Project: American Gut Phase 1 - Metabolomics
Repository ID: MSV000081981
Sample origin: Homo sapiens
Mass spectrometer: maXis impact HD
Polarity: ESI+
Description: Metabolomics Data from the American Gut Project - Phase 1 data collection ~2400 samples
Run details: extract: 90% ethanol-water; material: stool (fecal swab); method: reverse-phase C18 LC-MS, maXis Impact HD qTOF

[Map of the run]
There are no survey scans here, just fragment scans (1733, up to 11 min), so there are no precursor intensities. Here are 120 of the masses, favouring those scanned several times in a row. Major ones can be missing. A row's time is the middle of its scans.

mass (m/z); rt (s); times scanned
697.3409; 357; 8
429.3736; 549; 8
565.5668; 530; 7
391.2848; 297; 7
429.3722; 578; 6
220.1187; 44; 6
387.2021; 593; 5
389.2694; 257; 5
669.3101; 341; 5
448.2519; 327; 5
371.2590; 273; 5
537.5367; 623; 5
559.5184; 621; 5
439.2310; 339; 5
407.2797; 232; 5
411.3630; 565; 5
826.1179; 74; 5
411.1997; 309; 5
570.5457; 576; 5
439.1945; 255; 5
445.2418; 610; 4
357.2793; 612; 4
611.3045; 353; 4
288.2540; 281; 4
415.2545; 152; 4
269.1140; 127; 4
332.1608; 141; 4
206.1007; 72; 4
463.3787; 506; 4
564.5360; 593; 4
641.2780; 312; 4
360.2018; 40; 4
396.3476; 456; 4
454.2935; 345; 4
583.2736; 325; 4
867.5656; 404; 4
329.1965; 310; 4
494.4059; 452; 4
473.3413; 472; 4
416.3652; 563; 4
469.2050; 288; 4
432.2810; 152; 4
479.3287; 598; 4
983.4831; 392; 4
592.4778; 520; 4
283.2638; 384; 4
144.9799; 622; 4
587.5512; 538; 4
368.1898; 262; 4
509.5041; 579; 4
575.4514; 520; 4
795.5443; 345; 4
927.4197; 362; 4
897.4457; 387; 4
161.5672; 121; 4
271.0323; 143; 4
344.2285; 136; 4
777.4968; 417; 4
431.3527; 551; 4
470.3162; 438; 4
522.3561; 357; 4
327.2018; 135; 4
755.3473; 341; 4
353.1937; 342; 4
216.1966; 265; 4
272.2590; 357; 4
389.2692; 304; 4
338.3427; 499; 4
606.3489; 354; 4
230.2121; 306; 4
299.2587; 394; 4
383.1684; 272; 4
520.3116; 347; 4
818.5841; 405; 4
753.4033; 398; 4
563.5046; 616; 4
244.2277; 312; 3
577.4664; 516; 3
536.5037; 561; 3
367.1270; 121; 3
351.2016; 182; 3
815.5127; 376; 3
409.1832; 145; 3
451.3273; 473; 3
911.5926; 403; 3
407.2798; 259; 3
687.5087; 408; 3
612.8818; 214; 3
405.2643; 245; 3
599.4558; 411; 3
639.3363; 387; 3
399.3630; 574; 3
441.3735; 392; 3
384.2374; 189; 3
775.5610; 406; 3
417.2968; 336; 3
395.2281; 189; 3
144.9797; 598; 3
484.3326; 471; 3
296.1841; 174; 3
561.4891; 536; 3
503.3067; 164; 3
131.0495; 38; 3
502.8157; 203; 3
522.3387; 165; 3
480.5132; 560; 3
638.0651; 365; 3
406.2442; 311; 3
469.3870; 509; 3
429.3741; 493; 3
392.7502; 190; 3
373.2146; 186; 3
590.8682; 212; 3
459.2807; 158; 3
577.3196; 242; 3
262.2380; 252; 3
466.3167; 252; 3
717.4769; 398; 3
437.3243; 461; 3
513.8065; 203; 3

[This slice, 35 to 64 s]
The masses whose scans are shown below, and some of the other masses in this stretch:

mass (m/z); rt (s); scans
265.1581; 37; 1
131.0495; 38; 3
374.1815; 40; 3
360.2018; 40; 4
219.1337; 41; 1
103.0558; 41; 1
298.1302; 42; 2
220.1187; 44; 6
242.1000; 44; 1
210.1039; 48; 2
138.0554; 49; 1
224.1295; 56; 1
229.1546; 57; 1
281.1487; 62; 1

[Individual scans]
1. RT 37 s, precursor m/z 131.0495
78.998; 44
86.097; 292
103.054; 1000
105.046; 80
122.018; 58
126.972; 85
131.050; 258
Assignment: Losses from the precursor: CO to 103.054. Small ions: 103.054 C8H7+.

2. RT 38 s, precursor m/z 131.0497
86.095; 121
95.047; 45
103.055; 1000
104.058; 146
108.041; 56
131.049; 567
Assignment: Losses from the precursor: CO to 103.055. Small ions: 103.055 C8H7+.

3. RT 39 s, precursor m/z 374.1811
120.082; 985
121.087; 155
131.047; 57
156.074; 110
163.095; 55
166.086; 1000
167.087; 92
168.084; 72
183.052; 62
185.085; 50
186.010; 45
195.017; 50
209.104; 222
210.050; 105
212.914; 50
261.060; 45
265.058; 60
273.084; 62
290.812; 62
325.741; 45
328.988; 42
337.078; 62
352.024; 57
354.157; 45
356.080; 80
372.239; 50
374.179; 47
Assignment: Tentative composition C17H28NO8+. A better scan would help confirm this. Confidence 0.79.
Fragment ions: 120.082: C8H10N+ | 166.086: C9H12NO2+ | 261.060: C10H13O8+ | 374.179: precursor

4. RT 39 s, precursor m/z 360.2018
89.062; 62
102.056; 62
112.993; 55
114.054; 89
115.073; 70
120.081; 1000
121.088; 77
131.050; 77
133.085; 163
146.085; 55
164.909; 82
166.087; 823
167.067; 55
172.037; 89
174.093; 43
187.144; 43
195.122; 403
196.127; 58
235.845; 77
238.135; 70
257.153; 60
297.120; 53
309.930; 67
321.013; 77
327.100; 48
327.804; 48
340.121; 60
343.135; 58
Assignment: Candidate ion formulas, none certain: C17H30NO7+, score 0.56. If C17H30NO7+: assigned product ions: 195.122 C8H19O5+, 166.087 C9H12NO2+, 131.050 C9H7O+.

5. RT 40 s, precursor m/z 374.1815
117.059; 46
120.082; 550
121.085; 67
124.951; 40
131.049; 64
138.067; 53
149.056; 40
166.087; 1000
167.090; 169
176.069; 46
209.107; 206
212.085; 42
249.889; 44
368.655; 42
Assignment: Tentative composition C17H28NO8+. A better scan would help confirm this. Confidence 0.79.
Fragment ions: 120.082: C8H10N+ | 131.049: C9H7O+ | 166.087: C9H12NO2+

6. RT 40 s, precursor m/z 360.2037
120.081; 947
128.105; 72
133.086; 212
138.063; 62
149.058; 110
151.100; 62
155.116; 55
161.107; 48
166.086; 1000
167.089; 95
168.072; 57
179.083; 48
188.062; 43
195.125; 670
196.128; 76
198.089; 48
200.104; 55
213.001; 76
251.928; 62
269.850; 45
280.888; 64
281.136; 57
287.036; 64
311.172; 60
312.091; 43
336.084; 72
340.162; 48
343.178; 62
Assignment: Candidate ion formulas, none certain: C16H31N3O4P+, score 0.16. Small ions: 133.086 C6H13O3+, 120.081 C8H10N+. Possible markers: 133.086 (polyethylene glycol unit), 120.081 (phenylalanine immonium).

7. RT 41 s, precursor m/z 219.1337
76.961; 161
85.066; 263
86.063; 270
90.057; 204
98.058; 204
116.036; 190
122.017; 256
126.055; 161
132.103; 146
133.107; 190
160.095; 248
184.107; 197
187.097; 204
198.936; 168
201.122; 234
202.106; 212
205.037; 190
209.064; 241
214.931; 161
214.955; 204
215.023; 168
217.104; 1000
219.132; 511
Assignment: Composition C9H19N2O4+; not identified further. A better scan would help confirm this.

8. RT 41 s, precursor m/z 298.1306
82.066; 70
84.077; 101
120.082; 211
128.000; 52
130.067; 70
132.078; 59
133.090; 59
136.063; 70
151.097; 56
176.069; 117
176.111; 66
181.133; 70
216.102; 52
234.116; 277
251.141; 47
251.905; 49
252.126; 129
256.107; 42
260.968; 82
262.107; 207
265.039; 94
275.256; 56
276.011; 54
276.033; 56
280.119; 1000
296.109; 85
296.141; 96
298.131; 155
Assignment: Losses from the precursor: CH2O2 to 252.126, CH2O2 + H2O to 234.116. Small ions: 151.097 C6H15O4+.

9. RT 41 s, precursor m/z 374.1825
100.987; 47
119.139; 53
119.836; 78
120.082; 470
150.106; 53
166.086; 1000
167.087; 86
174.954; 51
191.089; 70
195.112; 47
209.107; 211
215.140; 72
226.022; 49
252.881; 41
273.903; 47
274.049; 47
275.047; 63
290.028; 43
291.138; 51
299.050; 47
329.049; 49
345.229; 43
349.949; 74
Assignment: Tentative composition C17H28NO8+. A better scan would help confirm this. Confidence 0.74.
Fragment ions: 100.987: C3HO4+ | 166.086: C9H12NO2+

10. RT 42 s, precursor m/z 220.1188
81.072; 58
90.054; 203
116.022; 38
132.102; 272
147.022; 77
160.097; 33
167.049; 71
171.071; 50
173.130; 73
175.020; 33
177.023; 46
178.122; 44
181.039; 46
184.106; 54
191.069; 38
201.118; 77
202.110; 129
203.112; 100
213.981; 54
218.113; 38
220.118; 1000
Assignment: Composition C9H18NO5+; not identified further. A better scan would help confirm this.

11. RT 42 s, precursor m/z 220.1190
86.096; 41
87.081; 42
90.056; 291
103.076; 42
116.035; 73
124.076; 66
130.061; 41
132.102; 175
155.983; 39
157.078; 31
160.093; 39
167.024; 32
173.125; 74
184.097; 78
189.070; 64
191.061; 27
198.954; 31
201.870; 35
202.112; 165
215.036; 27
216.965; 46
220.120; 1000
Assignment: Tentatively pantothenic acid, CC(C)(CO)C(O)C(=O)NCCC(=O)O (C9H17NO5, [M+H]+). A better scan would help confirm this. Confidence 0.52.
Ranked candidates for C9H17NO5 [M+H]+: 0.52 pantothenic acid, CC(C)(CO)C(O)C(=O)NCCC(=O)O | 0.48 other
Fragment ions: 86.096: C5H12N+ | 87.081: C5H11O+ | 90.056: C3H8NO2+ | 103.076: C5H11O2+ | 116.035: C4H6NO3+ | 124.076: C7H10NO+ | 132.102: C6H14NO2+ (loss of C3H4O3) | 184.097: C9H14NO3+ (loss of 2 H2O) | 220.120: precursor

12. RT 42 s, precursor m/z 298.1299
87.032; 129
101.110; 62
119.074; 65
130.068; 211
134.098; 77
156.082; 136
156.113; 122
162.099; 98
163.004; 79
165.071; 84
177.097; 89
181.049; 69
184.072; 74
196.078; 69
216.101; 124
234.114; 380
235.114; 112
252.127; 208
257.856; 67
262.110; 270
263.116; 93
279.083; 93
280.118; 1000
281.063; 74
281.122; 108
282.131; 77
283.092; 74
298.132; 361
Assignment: Composition C14H20NO6+; not identified further. A better scan would help confirm this.

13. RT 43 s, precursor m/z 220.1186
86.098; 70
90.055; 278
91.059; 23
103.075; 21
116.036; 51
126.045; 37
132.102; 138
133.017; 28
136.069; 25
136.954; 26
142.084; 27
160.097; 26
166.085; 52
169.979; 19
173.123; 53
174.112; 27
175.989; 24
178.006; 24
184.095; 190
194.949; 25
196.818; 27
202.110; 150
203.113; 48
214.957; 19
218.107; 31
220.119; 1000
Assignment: Tentatively pantothenic acid, CC(C)(CO)C(O)C(=O)NCCC(=O)O (C9H17NO5, [M+H]+).

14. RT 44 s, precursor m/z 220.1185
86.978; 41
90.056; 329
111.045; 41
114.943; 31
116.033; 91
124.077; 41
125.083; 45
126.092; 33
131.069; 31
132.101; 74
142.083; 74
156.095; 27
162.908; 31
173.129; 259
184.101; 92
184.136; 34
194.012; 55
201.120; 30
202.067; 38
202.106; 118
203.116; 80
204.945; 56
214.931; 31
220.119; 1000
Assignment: C9H18NO5+; most likely C9H17NO5 as [M+H]+. No structure assigned.

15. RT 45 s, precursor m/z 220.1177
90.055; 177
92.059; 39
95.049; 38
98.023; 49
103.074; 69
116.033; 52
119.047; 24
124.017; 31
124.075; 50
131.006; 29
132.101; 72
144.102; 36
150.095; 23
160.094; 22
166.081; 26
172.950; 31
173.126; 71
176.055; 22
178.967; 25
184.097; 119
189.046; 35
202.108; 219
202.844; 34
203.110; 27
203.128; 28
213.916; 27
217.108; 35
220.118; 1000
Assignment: Tentatively pantothenic acid, CC(C)(CO)C(O)C(=O)NCCC(=O)O (C9H17NO5, [M+H]+). Confidence 0.56.
Ranked candidates for C9H17NO5 [M+H]+: 0.56 pantothenic acid, CC(C)(CO)C(O)C(=O)NCCC(=O)O | 0.44 other
Fragment ions: 90.055: C3H8NO2+ | 95.049: C6H7O+ | 124.075: C7H10NO+ | 132.101: C6H14NO2+ (loss of C3H4O3) | 144.102: C7H14NO2+ (loss of C2H4O3) | 176.055: C6H10NO5+ (loss of C3H8) | 184.097: C9H14NO3+ (loss of 2 H2O) | 202.108: C9H16NO4+ (loss of H2O) | 220.118: precursor

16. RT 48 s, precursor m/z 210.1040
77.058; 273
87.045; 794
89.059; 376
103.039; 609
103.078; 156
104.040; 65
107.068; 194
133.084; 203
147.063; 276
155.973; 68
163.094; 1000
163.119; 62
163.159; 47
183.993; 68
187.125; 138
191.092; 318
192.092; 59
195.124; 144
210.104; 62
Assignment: Not annotated.

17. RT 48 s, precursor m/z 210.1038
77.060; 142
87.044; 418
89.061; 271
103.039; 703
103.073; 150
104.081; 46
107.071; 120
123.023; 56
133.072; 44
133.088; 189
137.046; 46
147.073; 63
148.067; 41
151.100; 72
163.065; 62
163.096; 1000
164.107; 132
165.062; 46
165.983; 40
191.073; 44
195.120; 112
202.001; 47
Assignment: Unassigned.

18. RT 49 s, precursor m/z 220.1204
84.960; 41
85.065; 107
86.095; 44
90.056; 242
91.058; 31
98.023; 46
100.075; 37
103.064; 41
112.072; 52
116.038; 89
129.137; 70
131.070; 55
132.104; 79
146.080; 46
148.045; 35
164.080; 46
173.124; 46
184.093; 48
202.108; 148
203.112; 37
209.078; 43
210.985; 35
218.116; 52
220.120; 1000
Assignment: Tentative composition C10H14N5O+. A better scan would help confirm this.

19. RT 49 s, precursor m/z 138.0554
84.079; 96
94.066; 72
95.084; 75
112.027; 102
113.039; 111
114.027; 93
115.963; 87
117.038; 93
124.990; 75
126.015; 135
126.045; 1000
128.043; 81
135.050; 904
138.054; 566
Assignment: Composition C7H8NO2+; not identified further. A better scan would help confirm this. Much of the strong signal is not assigned to this ion.

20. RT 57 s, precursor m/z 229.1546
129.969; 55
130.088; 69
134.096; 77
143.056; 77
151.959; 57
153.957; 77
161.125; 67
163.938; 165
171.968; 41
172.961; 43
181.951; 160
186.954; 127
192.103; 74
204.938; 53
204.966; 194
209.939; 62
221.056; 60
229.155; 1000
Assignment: Tentative composition C11H21N2O3+. A better scan would help confirm this.

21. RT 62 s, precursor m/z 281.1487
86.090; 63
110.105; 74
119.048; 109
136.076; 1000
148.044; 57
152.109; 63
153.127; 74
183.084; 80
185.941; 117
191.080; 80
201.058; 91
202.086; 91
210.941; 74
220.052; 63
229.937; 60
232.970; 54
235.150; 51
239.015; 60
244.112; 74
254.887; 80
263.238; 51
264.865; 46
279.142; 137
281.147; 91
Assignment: Tentatively Tyrosyl-Valine, CC(C)C(NC(=O)C(N)Cc1ccc(O)cc1)C(=O)O or a related isomer (C14H20N2O4, [M+H]+). A better scan would help confirm this. Confidence 0.63.
Ranked candidates for C14H20N2O4 [M+H]+: 0.30 Tyrosyl-Valine, CC(C)C(NC(=O)C(N)Cc1ccc(O)cc1)C(=O)O | 0.06 Val-Tyr, CC(C)C(N)C(=O)NC(Cc1ccc(O)cc1)C(=O)O | 0.05 2-(5-aminopentanoylamino)-3-(4-hydroxyphenyl)propanoic acid, NCCCCC(=O)NC(Cc1ccc(O)cc1)C(=O)O | 0.03 CCCC(N)C(=O)NC(Cc1ccc(O)cc1)C(=O)O | 0.56 other
Fragment ions: 136.076: C8H10NO+ | 153.127: C10H17O+ | 202.086: C12H12NO2+

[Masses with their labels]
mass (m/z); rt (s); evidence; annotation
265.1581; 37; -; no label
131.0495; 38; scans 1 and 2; no label
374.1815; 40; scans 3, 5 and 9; tentatively C17H28NO8+
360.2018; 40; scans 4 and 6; no label
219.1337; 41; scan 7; probably C9H19N2O4+
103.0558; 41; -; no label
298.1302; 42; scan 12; probably C14H20NO6+
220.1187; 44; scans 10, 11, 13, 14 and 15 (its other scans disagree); tentatively pantothenic acid, C9H17NO5 [M+H]+
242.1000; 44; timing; probably [M+Na]+ of the molecule that gives 220.1187 (tentatively pantothenic acid)
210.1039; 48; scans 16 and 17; no label
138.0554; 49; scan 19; probably C7H8NO2+ (the spectrum may be mixed)
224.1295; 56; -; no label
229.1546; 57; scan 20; tentatively C11H21N2O3+
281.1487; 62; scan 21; tentatively Tyrosyl-Valine or an isomer, C14H20N2O4 [M+H]+

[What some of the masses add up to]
- At 44 s, 2 masses probably come from one molecule, tentatively pantothenic acid (C9H17NO5): 220.1187 [M+H]+ and 242.1000 [M+Na]+.